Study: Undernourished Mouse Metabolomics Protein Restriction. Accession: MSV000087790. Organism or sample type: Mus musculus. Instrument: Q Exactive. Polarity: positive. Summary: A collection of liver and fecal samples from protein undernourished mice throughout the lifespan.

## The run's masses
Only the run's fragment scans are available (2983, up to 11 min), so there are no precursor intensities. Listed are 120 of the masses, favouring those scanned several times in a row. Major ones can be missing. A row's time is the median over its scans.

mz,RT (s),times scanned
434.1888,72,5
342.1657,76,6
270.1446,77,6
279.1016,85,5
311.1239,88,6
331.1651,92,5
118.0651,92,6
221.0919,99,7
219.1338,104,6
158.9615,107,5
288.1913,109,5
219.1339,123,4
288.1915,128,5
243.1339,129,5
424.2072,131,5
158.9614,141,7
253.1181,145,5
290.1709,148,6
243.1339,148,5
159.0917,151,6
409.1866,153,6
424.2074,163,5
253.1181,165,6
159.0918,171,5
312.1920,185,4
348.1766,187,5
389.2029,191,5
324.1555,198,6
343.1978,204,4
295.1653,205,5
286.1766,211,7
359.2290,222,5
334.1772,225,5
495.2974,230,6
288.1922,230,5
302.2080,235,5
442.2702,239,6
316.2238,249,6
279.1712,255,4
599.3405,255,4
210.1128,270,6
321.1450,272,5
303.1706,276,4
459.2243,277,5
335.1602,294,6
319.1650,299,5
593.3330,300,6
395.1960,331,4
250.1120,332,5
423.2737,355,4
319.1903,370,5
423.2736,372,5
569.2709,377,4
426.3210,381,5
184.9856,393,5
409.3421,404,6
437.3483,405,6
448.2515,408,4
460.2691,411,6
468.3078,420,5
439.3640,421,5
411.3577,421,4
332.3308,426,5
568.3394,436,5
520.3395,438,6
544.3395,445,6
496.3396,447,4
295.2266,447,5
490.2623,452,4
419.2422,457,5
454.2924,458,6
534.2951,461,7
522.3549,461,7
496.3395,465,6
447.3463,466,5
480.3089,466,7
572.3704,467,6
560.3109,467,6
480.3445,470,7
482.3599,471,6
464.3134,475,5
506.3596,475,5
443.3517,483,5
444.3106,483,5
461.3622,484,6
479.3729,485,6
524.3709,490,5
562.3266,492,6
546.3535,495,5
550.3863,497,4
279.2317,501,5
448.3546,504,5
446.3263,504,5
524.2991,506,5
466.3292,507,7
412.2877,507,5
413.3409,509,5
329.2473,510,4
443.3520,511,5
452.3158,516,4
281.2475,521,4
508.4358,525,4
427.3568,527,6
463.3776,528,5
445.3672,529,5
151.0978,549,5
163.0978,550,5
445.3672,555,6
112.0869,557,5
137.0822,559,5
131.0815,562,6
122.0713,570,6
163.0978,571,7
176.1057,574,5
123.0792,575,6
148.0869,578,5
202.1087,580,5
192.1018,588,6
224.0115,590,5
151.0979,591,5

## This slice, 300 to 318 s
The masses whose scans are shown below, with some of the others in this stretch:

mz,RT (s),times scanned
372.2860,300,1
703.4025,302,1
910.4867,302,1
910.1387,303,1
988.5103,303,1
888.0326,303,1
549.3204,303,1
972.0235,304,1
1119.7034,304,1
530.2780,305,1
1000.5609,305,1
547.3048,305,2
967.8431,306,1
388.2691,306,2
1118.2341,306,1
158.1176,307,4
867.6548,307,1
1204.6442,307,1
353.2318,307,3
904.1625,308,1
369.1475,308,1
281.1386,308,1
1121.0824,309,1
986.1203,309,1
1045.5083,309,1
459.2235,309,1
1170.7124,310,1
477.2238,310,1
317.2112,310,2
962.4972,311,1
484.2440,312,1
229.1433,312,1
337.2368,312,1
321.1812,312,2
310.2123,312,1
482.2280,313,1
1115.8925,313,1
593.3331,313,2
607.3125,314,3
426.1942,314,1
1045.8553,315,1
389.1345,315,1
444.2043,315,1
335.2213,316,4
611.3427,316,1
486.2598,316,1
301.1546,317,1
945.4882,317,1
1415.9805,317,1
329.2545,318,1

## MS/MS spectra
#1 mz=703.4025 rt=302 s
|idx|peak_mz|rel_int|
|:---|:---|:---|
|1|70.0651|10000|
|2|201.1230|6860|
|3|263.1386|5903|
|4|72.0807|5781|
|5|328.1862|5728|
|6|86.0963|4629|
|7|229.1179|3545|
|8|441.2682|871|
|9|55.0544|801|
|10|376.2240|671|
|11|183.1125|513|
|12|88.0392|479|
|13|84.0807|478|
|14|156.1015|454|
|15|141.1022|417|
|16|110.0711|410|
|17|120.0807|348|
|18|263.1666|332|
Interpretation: Ion C35H55N6O9+, likely [M+H]+ of C35H54N6O9; structure open. Likely class: Polypeptides.
Annotated peaks: 328.1862 = C15H26N3O5+ | 263.1386 = C14H19N2O3+ | 229.1179 = C10H17N2O4+ | 201.1230 = C9H17N2O3+ | 183.1125 = C9H15N2O2+ | 156.1015 = C8H14NO2+ | 141.1022 = C7H13N2O+ | 110.0711 = C5H8N3+ | 88.0392 = C3H6NO2+ | 86.0963 = C5H12N+ | 84.0807 = C5H10N+ | 72.0807 = C4H10N+ | 70.0651 = C4H8N+ | 55.0544 = C4H7+

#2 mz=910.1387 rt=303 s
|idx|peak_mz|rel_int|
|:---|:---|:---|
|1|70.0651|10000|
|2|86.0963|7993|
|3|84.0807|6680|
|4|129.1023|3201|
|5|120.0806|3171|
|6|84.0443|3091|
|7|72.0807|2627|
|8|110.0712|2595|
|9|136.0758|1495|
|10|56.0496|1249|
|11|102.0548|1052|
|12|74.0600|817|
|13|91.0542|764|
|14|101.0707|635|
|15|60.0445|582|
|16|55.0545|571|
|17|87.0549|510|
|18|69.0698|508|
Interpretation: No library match. Formula: undetermined. Low-mass fragments fit 136.0758 C8H10NO+, 129.1023 C6H13N2O+, 120.0806 C8H10N+, 110.0712 C5H8N3+, 102.0548 C4H8NO2+, 101.0707 C4H9N2O+, 91.0542 C7H7+, 87.0549 C3H7N2O+, 86.0963 C5H12N+, 84.0807 C5H10N+, 84.0443 C4H6NO+, 74.0600 C3H8NO+, 72.0807 C4H10N+, 70.0651 C4H8N+, 69.0698 C5H9+, 60.0445 C2H6NO+, 56.0496 C3H6N+, 55.0545 C4H7+. Possible markers: 120.0806 (phenylalanine immonium), 110.0712 (histidine immonium), 86.0963 (leucine or isoleucine immonium).

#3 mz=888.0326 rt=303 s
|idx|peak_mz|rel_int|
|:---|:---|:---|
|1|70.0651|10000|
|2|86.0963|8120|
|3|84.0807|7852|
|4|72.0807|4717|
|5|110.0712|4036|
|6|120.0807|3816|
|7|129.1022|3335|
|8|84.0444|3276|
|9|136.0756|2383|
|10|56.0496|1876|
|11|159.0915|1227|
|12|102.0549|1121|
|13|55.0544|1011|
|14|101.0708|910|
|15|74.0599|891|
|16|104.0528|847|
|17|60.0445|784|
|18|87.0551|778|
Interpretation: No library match. Formula: undetermined. Low-mass fragments fit 159.0915 C10H11N2+, 136.0756 C8H10NO+, 129.1022 C6H13N2O+, 120.0807 C8H10N+, 110.0712 C5H8N3+, 102.0549 C4H8NO2+, 101.0708 C4H9N2O+, 87.0551 C3H7N2O+, 86.0963 C5H12N+, 84.0807 C5H10N+, 84.0444 C4H6NO+, 74.0599 C3H8NO+, 72.0807 C4H10N+, 70.0651 C4H8N+, 60.0445 C2H6NO+, 56.0496 C3H6N+, 55.0544 C4H7+. Possible markers: 136.0756 (tyrosine immonium), 120.0807 (phenylalanine immonium), 110.0712 (histidine immonium).

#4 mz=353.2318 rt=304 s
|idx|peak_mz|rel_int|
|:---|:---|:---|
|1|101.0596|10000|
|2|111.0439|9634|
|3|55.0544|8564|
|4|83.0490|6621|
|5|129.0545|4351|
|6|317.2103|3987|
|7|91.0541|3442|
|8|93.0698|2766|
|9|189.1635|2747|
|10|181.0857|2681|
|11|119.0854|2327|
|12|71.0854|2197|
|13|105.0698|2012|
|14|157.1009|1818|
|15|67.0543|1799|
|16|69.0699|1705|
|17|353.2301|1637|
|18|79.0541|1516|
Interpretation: The ion is C20H33O5+.
Annotated peaks: 353.2301 = precursor | 317.2103 = C20H29O3+ (2 H2O lost) | 189.1635 = C14H21+ (C6H12O5 lost) | 181.0857 = C10H13O3+ (C10H20O2 lost) | 157.1009 = C12H13+ | 129.0545 = C6H9O3+ | 119.0854 = C9H11+ | 111.0439 = C6H7O2+ | 105.0698 = C8H9+ | 101.0596 = C5H9O2+ | 93.0698 = C7H9+ | 91.0541 = C7H7+ | 83.0490 = C5H7O+ | 79.0541 = C6H7+ | 71.0854 = C5H11+ | 69.0699 = C5H9+ | 67.0543 = C5H7+ | 55.0544 = C4H7+

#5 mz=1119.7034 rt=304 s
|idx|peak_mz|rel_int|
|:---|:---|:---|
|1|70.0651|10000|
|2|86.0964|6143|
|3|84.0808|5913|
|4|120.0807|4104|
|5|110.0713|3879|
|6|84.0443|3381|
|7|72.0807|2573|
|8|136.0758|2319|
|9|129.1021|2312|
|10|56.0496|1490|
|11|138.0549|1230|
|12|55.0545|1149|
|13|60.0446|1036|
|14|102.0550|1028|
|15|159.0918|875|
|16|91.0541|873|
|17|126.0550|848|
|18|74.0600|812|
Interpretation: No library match. Formula: undetermined. Low-mass fragments fit 159.0918 C10H11N2+, 138.0549 C7H8NO2+, 136.0758 C8H10NO+, 129.1021 C6H13N2O+, 126.0550 C6H8NO2+, 120.0807 C8H10N+, 110.0713 C5H8N3+, 102.0550 C4H8NO2+, 91.0541 C7H7+, 86.0964 C5H12N+, 84.0808 C5H10N+, 84.0443 C4H6NO+, 74.0600 C3H8NO+, 72.0807 C4H10N+, 70.0651 C4H8N+, 60.0446 C2H6NO+, 56.0496 C3H6N+, 55.0545 C4H7+. Possible markers: 136.0758 (tyrosine immonium), 120.0807 (phenylalanine immonium), 110.0713 (histidine immonium).

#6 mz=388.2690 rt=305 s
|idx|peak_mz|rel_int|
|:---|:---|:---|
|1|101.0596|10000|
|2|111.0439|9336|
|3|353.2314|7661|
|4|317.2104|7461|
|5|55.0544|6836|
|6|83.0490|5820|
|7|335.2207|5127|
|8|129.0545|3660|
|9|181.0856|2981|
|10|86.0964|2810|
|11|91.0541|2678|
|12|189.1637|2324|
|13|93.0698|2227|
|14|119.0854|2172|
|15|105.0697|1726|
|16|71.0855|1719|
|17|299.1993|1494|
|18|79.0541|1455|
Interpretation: The ion is C20H38NO6+. Likely class: Fatty Acyls.
Annotated peaks: 353.2314 = C20H33O5+ (H2O + NH3 lost) | 335.2207 = C20H31O4+ (2 H2O + NH3 lost) | 317.2104 = C20H29O3+ | 299.1993 = C20H27O2+ | 189.1637 = C14H21+ | 181.0856 = C10H13O3+ | 129.0545 = C6H9O3+ | 119.0854 = C9H11+ | 111.0439 = C6H7O2+ | 105.0697 = C8H9+ | 101.0596 = C5H9O2+ | 93.0698 = C7H9+ | 91.0541 = C7H7+ | 83.0490 = C5H7O+ | 79.0541 = C6H7+ | 71.0855 = C5H11+ | 55.0544 = C4H7+

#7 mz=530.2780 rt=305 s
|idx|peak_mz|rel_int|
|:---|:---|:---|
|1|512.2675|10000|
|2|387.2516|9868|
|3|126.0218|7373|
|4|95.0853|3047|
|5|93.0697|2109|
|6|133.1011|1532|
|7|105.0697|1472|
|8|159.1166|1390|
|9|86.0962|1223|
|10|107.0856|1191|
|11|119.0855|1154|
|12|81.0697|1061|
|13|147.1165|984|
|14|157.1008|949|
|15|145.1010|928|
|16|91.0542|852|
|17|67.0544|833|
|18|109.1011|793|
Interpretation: The ion is C26H44NO8S+.
Annotated peaks: 512.2675 = C26H42NO7S+ (H2O lost) | 387.2516 = C24H35O4+ | 159.1166 = C12H15+ | 157.1008 = C12H13+ | 147.1165 = C11H15+ | 145.1010 = C11H13+ | 133.1011 = C10H13+ | 126.0218 = C2H8NO3S+ | 119.0855 = C9H11+ | 109.1011 = C8H13+ | 107.0856 = C8H11+ | 105.0697 = C8H9+ | 95.0853 = C7H11+ | 93.0697 = C7H9+ | 91.0542 = C7H7+ | 86.0962 = C5H12N+ | 81.0697 = C6H9+ | 67.0544 = C5H7+

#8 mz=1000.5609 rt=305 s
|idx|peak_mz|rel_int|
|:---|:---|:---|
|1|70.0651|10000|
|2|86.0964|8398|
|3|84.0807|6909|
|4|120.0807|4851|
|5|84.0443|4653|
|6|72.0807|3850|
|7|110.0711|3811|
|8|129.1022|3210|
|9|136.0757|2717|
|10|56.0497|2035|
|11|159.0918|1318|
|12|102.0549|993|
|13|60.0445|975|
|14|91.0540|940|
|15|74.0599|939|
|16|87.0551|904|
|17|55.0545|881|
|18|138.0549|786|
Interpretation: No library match. Formula: undetermined. Low-mass fragments fit 159.0918 C10H11N2+, 138.0549 C7H8NO2+, 136.0757 C8H10NO+, 129.1022 C6H13N2O+, 120.0807 C8H10N+, 110.0711 C5H8N3+, 102.0549 C4H8NO2+, 91.0540 C7H7+, 87.0551 C3H7N2O+, 86.0964 C5H12N+, 84.0807 C5H10N+, 84.0443 C4H6NO+, 74.0599 C3H8NO+, 72.0807 C4H10N+, 70.0651 C4H8N+, 60.0445 C2H6NO+, 56.0497 C3H6N+, 55.0545 C4H7+. Possible markers: 136.0757 (tyrosine immonium), 120.0807 (phenylalanine immonium), 110.0711 (histidine immonium).

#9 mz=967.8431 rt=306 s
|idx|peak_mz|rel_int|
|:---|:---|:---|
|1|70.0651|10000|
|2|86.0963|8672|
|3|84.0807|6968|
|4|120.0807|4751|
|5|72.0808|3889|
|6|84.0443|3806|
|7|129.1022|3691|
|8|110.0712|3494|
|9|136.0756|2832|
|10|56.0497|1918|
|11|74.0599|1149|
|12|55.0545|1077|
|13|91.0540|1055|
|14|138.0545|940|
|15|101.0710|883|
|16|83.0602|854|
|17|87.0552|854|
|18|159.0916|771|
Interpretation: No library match. Formula: undetermined. Low-mass fragments fit 159.0916 C10H11N2+, 138.0545 C7H8NO2+, 136.0756 C8H10NO+, 129.1022 C6H13N2O+, 120.0807 C8H10N+, 110.0712 C5H8N3+, 101.0710 C4H9N2O+, 91.0540 C7H7+, 87.0552 C3H7N2O+, 86.0963 C5H12N+, 84.0807 C5H10N+, 84.0443 C4H6NO+, 83.0602 C4H7N2+, 74.0599 C3H8NO+, 72.0808 C4H10N+, 70.0651 C4H8N+, 56.0497 C3H6N+, 55.0545 C4H7+. Possible markers: 136.0756 (tyrosine immonium), 120.0807 (phenylalanine immonium), 110.0712 (histidine immonium).

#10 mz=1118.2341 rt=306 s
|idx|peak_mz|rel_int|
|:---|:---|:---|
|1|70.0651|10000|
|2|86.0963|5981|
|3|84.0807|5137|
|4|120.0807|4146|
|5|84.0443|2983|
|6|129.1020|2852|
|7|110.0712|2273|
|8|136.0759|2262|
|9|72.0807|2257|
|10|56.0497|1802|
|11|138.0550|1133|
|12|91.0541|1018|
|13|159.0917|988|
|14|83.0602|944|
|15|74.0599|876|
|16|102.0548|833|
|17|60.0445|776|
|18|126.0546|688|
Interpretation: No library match. Formula: undetermined. Low-mass fragments fit 159.0917 C10H11N2+, 138.0550 C7H8NO2+, 136.0759 C8H10NO+, 129.1020 C6H13N2O+, 126.0546 C6H8NO2+, 120.0807 C8H10N+, 110.0712 C5H8N3+, 102.0548 C4H8NO2+, 91.0541 C7H7+, 86.0963 C5H12N+, 84.0807 C5H10N+, 84.0443 C4H6NO+, 83.0602 C4H7N2+, 74.0599 C3H8NO+, 72.0807 C4H10N+, 70.0651 C4H8N+, 60.0445 C2H6NO+, 56.0497 C3H6N+. Possible markers: 136.0759 (tyrosine immonium), 120.0807 (phenylalanine immonium), 110.0712 (histidine immonium).

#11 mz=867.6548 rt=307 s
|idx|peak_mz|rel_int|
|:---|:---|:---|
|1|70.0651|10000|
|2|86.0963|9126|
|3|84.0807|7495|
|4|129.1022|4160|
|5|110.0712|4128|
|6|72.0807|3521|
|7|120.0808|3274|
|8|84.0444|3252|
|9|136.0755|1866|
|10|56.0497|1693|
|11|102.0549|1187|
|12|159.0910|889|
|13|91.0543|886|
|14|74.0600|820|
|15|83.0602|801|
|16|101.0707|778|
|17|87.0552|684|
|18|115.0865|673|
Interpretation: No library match. Formula: undetermined. Low-mass fragments fit 159.0910 C10H11N2+, 136.0755 C8H10NO+, 129.1022 C6H13N2O+, 120.0808 C8H10N+, 115.0865 C5H11N2O+, 110.0712 C5H8N3+, 102.0549 C4H8NO2+, 101.0707 C4H9N2O+, 91.0543 C7H7+, 87.0552 C3H7N2O+, 86.0963 C5H12N+, 84.0807 C5H10N+, 84.0444 C4H6NO+, 83.0602 C4H7N2+, 74.0600 C3H8NO+, 72.0807 C4H10N+, 70.0651 C4H8N+, 56.0497 C3H6N+. Possible markers: 136.0755 (tyrosine immonium), 120.0808 (phenylalanine immonium), 110.0712 (histidine immonium).

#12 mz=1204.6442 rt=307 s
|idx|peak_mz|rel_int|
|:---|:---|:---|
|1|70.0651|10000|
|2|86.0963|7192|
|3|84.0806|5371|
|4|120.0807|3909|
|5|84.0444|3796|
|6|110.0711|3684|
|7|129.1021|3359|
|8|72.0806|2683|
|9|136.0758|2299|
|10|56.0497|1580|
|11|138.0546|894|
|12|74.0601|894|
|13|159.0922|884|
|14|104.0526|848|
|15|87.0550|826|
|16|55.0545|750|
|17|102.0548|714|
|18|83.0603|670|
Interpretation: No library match. Formula: undetermined. Low-mass fragments fit 138.0546 C7H8NO2+, 136.0758 C8H10NO+, 129.1021 C6H13N2O+, 120.0807 C8H10N+, 110.0711 C5H8N3+, 102.0548 C4H8NO2+, 87.0550 C3H7N2O+, 86.0963 C5H12N+, 84.0806 C5H10N+, 84.0444 C4H6NO+, 83.0603 C4H7N2+, 74.0601 C3H8NO+, 72.0806 C4H10N+, 70.0651 C4H8N+, 56.0497 C3H6N+, 55.0545 C4H7+. Possible markers: 136.0758 (tyrosine immonium), 120.0807 (phenylalanine immonium), 110.0711 (histidine immonium).

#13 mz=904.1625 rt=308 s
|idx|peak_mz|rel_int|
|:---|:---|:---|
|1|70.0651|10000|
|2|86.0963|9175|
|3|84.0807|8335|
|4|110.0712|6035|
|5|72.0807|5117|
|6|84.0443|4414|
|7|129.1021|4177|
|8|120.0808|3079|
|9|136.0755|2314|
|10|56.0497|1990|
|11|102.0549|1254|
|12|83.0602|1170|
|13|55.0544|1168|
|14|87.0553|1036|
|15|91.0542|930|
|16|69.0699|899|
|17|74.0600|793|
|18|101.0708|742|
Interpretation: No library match. Formula: undetermined. Low-mass fragments fit 136.0755 C8H10NO+, 129.1021 C6H13N2O+, 120.0808 C8H10N+, 110.0712 C5H8N3+, 102.0549 C4H8NO2+, 101.0708 C4H9N2O+, 91.0542 C7H7+, 87.0553 C3H7N2O+, 86.0963 C5H12N+, 84.0807 C5H10N+, 84.0443 C4H6NO+, 83.0602 C4H7N2+, 74.0600 C3H8NO+, 72.0807 C4H10N+, 70.0651 C4H8N+, 69.0699 C5H9+, 56.0497 C3H6N+, 55.0544 C4H7+. Possible markers: 136.0755 (tyrosine immonium), 120.0808 (phenylalanine immonium), 110.0712 (histidine immonium).

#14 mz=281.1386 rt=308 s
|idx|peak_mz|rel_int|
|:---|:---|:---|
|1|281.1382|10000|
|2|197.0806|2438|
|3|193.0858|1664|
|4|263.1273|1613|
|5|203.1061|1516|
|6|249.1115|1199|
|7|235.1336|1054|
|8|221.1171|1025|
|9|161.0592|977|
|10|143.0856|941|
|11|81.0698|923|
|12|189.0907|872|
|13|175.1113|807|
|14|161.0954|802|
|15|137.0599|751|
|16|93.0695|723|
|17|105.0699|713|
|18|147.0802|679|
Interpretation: The ion is C15H21O5+.
Structure candidates, most likely first: COC1=C(OC)C(=O)C(CCCCCC=O)=C(C)C1=O as [M+H]+ 0.30 | 6-(2,5-dihydroxy-3,4-dimethoxy-6-methylphenyl)hexanoic acid, COc1c(O)c(C)c(CCCCCC(=O)O)c(O)c1OC as [M+H-H2O]+ 0.07 | not listed 0.63
Annotated peaks: 281.1382 = precursor | 263.1273 = C15H19O4+ (H2O lost) | 249.1115 = C14H17O4+ (CH4O lost) | 235.1336 = C14H19O3+ (CH2O2 lost) | 221.1171 = C13H17O3+ (C2H4O2 lost) | 203.1061 = C13H15O2+ (C2H6O3 lost) | 197.0806 = C10H13O4+ (C5H8O lost) | 193.0858 = C11H13O3+ (C4H8O2 lost) | 189.0907 = C12H13O2+ (C3H8O3 lost) | 175.1113 = C12H15O+ (C3H6O4 lost) | 161.0954 = C11H13O+ (C4H8O4 lost) | 161.0592 = C10H9O2+ (C5H12O3 lost) | 147.0802 = C10H11O+ (C5H10O4 lost) | 143.0856 = C11H11+ (C4H10O5 lost) | 137.0599 = C8H9O2+ (C7H12O3 lost) | 105.0699 = C8H9+ (C7H12O5 lost) | 93.0695 = C7H9+ (C8H12O5 lost) | 81.0698 = C6H9+

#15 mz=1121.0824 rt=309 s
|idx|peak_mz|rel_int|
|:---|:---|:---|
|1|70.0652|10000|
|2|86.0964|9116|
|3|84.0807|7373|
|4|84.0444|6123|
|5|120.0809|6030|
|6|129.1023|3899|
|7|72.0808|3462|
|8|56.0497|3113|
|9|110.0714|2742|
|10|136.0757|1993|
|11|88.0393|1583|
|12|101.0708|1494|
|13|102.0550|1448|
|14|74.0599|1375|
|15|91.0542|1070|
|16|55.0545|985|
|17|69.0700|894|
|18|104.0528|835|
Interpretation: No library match. Formula: undetermined. Low-mass fragments fit 136.0757 C8H10NO+, 129.1023 C6H13N2O+, 120.0809 C8H10N+, 110.0714 C5H8N3+, 102.0550 C4H8NO2+, 101.0708 C4H9N2O+, 91.0542 C7H7+, 88.0393 C3H6NO2+, 86.0964 C5H12N+, 84.0807 C5H10N+, 84.0444 C4H6NO+, 74.0599 C3H8NO+, 72.0808 C4H10N+, 70.0652 C4H8N+, 69.0700 C5H9+, 56.0497 C3H6N+, 55.0545 C4H7+. Possible markers: 136.0757 (tyrosine immonium), 120.0809 (phenylalanine immonium), 110.0714 (histidine immonium).

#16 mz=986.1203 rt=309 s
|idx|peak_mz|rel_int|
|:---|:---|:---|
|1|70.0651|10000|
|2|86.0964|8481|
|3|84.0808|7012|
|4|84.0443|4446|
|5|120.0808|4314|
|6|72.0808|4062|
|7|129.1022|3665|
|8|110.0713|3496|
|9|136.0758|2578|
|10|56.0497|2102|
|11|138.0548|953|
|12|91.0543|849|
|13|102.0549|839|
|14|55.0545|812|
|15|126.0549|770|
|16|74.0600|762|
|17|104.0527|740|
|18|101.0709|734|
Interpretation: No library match. Formula: undetermined. Low-mass fragments fit 138.0548 C7H8NO2+, 136.0758 C8H10NO+, 129.1022 C6H13N2O+, 126.0549 C6H8NO2+, 120.0808 C8H10N+, 110.0713 C5H8N3+, 102.0549 C4H8NO2+, 101.0709 C4H9N2O+, 91.0543 C7H7+, 86.0964 C5H12N+, 84.0808 C5H10N+, 84.0443 C4H6NO+, 74.0600 C3H8NO+, 72.0808 C4H10N+, 70.0651 C4H8N+, 56.0497 C3H6N+, 55.0545 C4H7+. Possible markers: 136.0758 (tyrosine immonium), 120.0808 (phenylalanine immonium), 110.0713 (histidine immonium).

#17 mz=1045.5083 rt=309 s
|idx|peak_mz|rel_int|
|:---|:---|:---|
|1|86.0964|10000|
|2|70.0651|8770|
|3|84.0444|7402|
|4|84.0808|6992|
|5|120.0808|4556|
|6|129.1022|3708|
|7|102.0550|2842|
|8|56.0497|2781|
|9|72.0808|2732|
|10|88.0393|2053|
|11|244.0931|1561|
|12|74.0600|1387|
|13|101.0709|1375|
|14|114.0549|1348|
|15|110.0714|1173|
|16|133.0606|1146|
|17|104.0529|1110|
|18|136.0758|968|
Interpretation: Ion C52H82N2NaO14S2+, likely [2M+Na]+ of C26H41NO7S; structure open. Likely class: Steroids and steroid derivatives. Another ion of the same compound would help confirm this.
Annotated peaks: 136.0758 = C8H10NO+ | 133.0606 = C4H9N2O3+ | 129.1022 = C6H13N2O+ | 120.0808 = C8H10N+ | 114.0549 = C5H8NO2+ | 104.0529 = C4H10NS+ | 102.0550 = C4H8NO2+ | 101.0709 = C4H9N2O+ | 88.0393 = C3H6NO2+ | 86.0964 = C5H12N+ | 84.0808 = C5H10N+ | 84.0444 = C4H6NO+ | 74.0600 = C3H8NO+ | 72.0808 = C4H10N+ | 70.0651 = C4H8N+ | 56.0497 = C3H6N+

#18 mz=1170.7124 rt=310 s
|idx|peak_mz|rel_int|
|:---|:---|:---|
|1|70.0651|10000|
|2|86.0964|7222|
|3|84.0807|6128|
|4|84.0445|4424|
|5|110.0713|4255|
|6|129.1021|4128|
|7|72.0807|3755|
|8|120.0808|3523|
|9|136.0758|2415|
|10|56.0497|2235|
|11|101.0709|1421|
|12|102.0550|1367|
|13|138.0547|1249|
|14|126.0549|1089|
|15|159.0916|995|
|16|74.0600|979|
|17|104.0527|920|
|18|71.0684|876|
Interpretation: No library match. Formula: undetermined. Low-mass fragments fit 159.0916 C10H11N2+, 138.0547 C7H8NO2+, 136.0758 C8H10NO+, 129.1021 C6H13N2O+, 126.0549 C6H8NO2+, 120.0808 C8H10N+, 110.0713 C5H8N3+, 102.0550 C4H8NO2+, 101.0709 C4H9N2O+, 86.0964 C5H12N+, 84.0807 C5H10N+, 84.0445 C4H6NO+, 74.0600 C3H8NO+, 72.0807 C4H10N+, 70.0651 C4H8N+, 56.0497 C3H6N+. Possible markers: 136.0758 (tyrosine immonium), 120.0808 (phenylalanine immonium), 110.0713 (histidine immonium).

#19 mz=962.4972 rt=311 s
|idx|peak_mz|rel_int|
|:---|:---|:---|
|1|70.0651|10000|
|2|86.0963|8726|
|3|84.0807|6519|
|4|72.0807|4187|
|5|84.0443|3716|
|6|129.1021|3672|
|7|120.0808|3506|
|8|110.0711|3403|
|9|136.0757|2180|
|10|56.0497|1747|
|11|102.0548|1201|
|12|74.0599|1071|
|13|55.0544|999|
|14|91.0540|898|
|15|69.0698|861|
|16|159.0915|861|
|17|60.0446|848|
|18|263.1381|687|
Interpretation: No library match. Formula: undetermined. Low-mass fragments fit 159.0915 C10H11N2+, 136.0757 C8H10NO+, 129.1021 C6H13N2O+, 120.0808 C8H10N+, 110.0711 C5H8N3+, 102.0548 C4H8NO2+, 91.0540 C7H7+, 86.0963 C5H12N+, 84.0807 C5H10N+, 84.0443 C4H6NO+, 74.0599 C3H8NO+, 72.0807 C4H10N+, 70.0651 C4H8N+, 69.0698 C5H9+, 60.0446 C2H6NO+, 56.0497 C3H6N+, 55.0544 C4H7+. Possible markers: 136.0757 (tyrosine immonium), 120.0808 (phenylalanine immonium), 110.0711 (histidine immonium).

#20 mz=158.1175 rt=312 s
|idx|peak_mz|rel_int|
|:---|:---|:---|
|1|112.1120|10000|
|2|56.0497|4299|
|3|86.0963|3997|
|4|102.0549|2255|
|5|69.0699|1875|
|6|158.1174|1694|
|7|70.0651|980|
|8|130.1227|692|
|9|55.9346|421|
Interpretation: Ion C8H16NO2+, likely [M+H]+ of C8H15NO2; structure open.
Structure candidates for C8H15NO2 [M+H]+, most likely first: 2-(ethenylamino)-4-methylpentanoic acid, C=CNC(CC(C)C)C(=O)O 0.13 | 2-methyl-4-(2-methylpropyl)-1,3-oxazolidin-5-one, CC(C)CC1NC(C)OC1=O 0.04 | not listed 0.83
Annotated peaks: 158.1174 = precursor | 130.1227 = C7H16NO+ (CO lost) | 112.1120 = C7H14N+ (CH2O2 lost) | 102.0549 = C4H8NO2+ (C4H8 lost) | 86.0963 = C5H12N+ (C3H4O2 lost) | 70.0651 = C4H8N+ (C4H8O2 lost) | 69.0699 = C5H9+ (C3H7NO2 lost) | 56.0497 = C3H6N+ (C5H10O2 lost)

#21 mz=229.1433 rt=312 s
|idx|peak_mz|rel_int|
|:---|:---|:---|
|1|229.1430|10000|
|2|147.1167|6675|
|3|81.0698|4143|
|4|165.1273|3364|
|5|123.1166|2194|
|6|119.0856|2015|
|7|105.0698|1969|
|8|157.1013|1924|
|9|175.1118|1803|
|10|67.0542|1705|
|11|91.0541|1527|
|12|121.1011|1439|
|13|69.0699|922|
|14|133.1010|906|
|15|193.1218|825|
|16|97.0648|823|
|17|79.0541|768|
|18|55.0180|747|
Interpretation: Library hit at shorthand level: FA 12:2;O2 | C12H20O4 | [M+H]+. Belongs to fatty acid.
Annotated peaks: 229.1430 = precursor | 193.1218 = C12H17O2+ (2 H2O lost) | 175.1118 = C12H15O+ (3 H2O lost) | 165.1273 = C11H17O+ (CH2O2 + H2O lost) | 157.1013 = C12H13+ | 147.1167 = C11H15+ | 133.1010 = C10H13+ | 123.1166 = C9H15+ (C3H6O4 lost) | 121.1011 = C9H13+ (C3H8O4 lost) | 119.0856 = C9H11+ | 105.0698 = C8H9+ | 97.0648 = C6H9O+ (C6H12O3 lost) | 91.0541 = C7H7+ | 81.0698 = C6H9+ (C6H12O4 lost) | 79.0541 = C6H7+ (C6H14O4 lost) | 69.0699 = C5H9+ (C7H12O4 lost) | 67.0542 = C5H7+ (C7H14O4 lost) | 55.0180 = C3H3O+ (C9H18O3 lost)

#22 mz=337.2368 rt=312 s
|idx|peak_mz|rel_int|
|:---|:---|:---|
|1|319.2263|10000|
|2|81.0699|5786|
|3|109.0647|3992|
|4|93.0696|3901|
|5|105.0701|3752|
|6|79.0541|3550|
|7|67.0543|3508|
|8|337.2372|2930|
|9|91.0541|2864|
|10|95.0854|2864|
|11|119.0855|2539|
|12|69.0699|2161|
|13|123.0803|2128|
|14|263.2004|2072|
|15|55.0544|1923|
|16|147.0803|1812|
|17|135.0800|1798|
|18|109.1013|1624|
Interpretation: The ion is C20H33O4+.
Annotated peaks: 337.2372 = precursor | 319.2263 = C20H31O3+ (H2O lost) | 263.2004 = C17H27O2+ (C3H6O2 lost) | 147.0803 = C10H11O+ (C10H22O3 lost) | 135.0800 = C9H11O+ | 123.0803 = C8H11O+ | 119.0855 = C9H11+ | 109.1013 = C8H13+ | 109.0647 = C7H9O+ | 105.0701 = C8H9+ | 95.0854 = C7H11+ | 93.0696 = C7H9+ | 91.0541 = C7H7+ | 81.0699 = C6H9+ | 79.0541 = C6H7+ | 69.0699 = C5H9+ | 67.0543 = C5H7+ | 55.0544 = C4H7+

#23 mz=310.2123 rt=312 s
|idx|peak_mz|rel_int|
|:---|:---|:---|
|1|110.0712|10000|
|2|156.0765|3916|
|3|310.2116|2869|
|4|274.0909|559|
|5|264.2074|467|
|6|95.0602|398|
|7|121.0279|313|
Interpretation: [M+H]+ of C16H27N3O3; best candidate, uncertain: C10:0 N-Acyl Histidine, CCCCCCCCCC(=O)NC(Cc1cnc[nH]1)C(=O)O. Likely class: Carboxylic acids and derivatives.
Structure candidates for C16H27N3O3 [M+H]+, most likely first: C10:0 N-Acyl Histidine, CCCCCCCCCC(=O)NC(Cc1cnc[nH]1)C(=O)O 0.60 | not listed 0.40
Annotated peaks: 310.2116 = precursor | 264.2074 = C15H26N3O+ (CH2O2 lost) | 156.0765 = C6H10N3O2+ (C10H18O lost) | 110.0712 = C5H8N3+

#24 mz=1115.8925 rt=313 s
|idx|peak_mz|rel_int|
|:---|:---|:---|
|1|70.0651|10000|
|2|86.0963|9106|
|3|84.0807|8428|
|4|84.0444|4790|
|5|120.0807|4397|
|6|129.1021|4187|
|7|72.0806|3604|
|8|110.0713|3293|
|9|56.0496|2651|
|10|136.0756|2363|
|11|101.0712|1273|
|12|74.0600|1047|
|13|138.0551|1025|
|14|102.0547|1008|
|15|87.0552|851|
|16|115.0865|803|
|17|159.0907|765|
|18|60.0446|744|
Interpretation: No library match. Formula: undetermined. Low-mass fragments fit 138.0551 C7H8NO2+, 136.0756 C8H10NO+, 129.1021 C6H13N2O+, 120.0807 C8H10N+, 115.0865 C5H11N2O+, 110.0713 C5H8N3+, 102.0547 C4H8NO2+, 101.0712 C4H9N2O+, 87.0552 C3H7N2O+, 86.0963 C5H12N+, 84.0807 C5H10N+, 84.0444 C4H6NO+, 74.0600 C3H8NO+, 72.0806 C4H10N+, 70.0651 C4H8N+, 60.0446 C2H6NO+, 56.0496 C3H6N+. Possible markers: 136.0756 (tyrosine immonium), 120.0807 (phenylalanine immonium), 110.0713 (histidine immonium).

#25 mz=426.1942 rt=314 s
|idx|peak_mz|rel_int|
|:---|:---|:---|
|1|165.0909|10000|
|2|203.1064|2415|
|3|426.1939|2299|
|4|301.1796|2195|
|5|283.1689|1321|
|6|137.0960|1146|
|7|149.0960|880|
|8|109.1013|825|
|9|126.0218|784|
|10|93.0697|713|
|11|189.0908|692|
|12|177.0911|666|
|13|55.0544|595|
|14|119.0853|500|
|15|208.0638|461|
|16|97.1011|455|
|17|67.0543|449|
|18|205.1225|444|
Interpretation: The ion is C21H32NO6S+.
Annotated peaks: 426.1939 = precursor | 301.1796 = C19H25O3+ (C2H7NO3S lost) | 283.1689 = C19H23O2+ | 208.0638 = C7H14NO4S+ | 205.1225 = C13H17O2+ | 203.1064 = C13H15O2+ | 189.0908 = C12H13O2+ | 177.0911 = C11H13O2+ | 165.0909 = C10H13O2+ | 149.0960 = C10H13O+ | 137.0960 = C9H13O+ | 126.0218 = C2H8NO3S+ | 119.0853 = C9H11+ | 109.1013 = C8H13+ | 97.1011 = C7H13+ | 93.0697 = C7H9+ | 67.0543 = C5H7+ | 55.0544 = C4H7+

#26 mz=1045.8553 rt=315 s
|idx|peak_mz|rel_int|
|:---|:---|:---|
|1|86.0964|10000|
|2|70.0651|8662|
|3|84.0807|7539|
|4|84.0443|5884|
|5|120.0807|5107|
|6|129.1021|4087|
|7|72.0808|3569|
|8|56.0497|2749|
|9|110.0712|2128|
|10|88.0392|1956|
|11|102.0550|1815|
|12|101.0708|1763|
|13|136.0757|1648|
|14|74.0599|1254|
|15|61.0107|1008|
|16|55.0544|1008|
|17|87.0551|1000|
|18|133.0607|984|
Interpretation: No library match. Formula: undetermined. Low-mass fragments fit 136.0757 C8H10NO+, 129.1021 C6H13N2O+, 120.0807 C8H10N+, 110.0712 C5H8N3+, 102.0550 C4H8NO2+, 101.0708 C4H9N2O+, 88.0392 C3H6NO2+, 87.0551 C3H7N2O+, 86.0964 C5H12N+, 84.0807 C5H10N+, 84.0443 C4H6NO+, 74.0599 C3H8NO+, 72.0808 C4H10N+, 70.0651 C4H8N+, 56.0497 C3H6N+, 55.0544 C4H7+. Possible markers: 136.0757 (tyrosine immonium), 120.0807 (phenylalanine immonium), 110.0712 (histidine immonium).

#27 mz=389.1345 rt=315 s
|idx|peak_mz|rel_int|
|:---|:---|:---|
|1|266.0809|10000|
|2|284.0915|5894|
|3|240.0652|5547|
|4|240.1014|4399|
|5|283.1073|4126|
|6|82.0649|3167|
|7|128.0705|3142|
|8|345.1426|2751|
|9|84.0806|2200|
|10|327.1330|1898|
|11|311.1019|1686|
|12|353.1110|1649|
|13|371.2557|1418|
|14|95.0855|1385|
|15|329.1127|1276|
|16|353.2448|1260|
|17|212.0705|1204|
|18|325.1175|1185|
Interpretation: Best ion formula, uncertain: C19H21N2O7+.
Annotated peaks: 329.1127 = C17H17N2O5+ (C2H4O2 lost) | 327.1330 = C18H19N2O4+ (CH2O3 lost) | 325.1175 = C18H17N2O4+ (CH2O2 + H2O lost) | 311.1019 = C17H15N2O4+ (C2H6O3 lost) | 284.0915 = C16H14NO4+ (C3H7NO3 lost) | 283.1073 = C16H15N2O3+ (C3H6O4 lost) | 266.0809 = C16H12NO3+ (C3H9NO4 lost) | 240.1014 = C15H14NO2+ (C4H7NO5 lost) | 240.0652 = C14H10NO3+ (C5H11NO4 lost) | 212.0705 = C13H10NO2+ (C6H11NO5 lost) | 128.0705 = C6H10NO2+ | 95.0855 = C7H11+ | 84.0806 = C5H10N+ | 82.0649 = C5H8N+

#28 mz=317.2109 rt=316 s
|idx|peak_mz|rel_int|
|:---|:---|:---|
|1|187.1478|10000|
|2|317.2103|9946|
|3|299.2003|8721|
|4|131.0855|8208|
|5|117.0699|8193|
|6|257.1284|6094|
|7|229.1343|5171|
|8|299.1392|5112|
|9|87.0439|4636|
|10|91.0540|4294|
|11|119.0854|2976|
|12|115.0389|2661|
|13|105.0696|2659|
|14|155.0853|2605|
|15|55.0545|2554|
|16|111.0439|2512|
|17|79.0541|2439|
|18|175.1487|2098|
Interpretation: The ion is C20H29O3+.
Annotated peaks: 317.2103 = precursor | 299.2003 = C20H27O2+ (H2O lost) | 187.1478 = C14H19+ (C6H10O3 lost) | 175.1487 = C13H19+ (C7H10O3 lost) | 155.0853 = C12H11+ (C8H18O3 lost) | 131.0855 = C10H11+ (C10H18O3 lost) | 119.0854 = C9H11+ (C11H18O3 lost) | 117.0699 = C9H9+ | 115.0389 = C5H7O3+ | 111.0439 = C6H7O2+ | 105.0696 = C8H9+ | 91.0540 = C7H7+ | 87.0439 = C4H7O2+ | 79.0541 = C6H7+ | 55.0545 = C4H7+

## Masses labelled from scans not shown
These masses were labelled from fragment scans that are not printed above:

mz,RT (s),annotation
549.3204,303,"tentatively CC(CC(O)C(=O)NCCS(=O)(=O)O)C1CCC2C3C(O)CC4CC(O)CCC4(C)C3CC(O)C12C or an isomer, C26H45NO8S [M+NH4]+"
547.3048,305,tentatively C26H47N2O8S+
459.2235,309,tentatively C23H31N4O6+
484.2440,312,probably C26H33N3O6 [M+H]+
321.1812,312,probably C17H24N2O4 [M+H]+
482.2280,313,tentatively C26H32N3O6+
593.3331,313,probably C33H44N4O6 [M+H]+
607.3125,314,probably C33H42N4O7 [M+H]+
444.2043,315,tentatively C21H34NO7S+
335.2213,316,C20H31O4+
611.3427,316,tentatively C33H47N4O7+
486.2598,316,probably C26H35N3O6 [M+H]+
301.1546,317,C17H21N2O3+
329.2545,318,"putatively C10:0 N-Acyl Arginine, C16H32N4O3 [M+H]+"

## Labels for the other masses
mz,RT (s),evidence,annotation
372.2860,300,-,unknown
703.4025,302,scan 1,probably C35H54N6O9 [M+H]+
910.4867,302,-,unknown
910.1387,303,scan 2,unknown
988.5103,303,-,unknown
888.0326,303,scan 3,unknown
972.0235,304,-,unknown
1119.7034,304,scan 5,unknown
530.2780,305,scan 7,C26H44NO8S+
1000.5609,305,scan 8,unknown
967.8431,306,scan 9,unknown
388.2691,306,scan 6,C20H38NO6+
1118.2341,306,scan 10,unknown
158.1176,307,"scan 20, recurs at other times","probably C8H15NO2 [M+H]+ (perhaps background, or a peak's tail)"
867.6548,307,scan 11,unknown
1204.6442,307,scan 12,unknown
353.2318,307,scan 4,C20H33O5+
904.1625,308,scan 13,unknown
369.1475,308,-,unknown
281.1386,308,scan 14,C15H21O5+
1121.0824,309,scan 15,unknown
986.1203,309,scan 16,unknown
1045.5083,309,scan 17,probably C26H41NO7S [2M+Na]+
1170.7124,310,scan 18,unknown
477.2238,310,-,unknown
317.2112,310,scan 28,C20H29O3+
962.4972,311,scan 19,unknown
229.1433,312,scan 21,"putatively FA 12:2;O2, C12H20O4 [M+H]+"
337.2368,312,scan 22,C20H33O4+
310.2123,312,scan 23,"tentatively C10:0 N-Acyl Histidine, C16H27N3O3 [M+H]+"
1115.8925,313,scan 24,unknown
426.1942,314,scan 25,C21H32NO6S+
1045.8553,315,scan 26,unknown
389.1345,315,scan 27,tentatively C19H21N2O7+
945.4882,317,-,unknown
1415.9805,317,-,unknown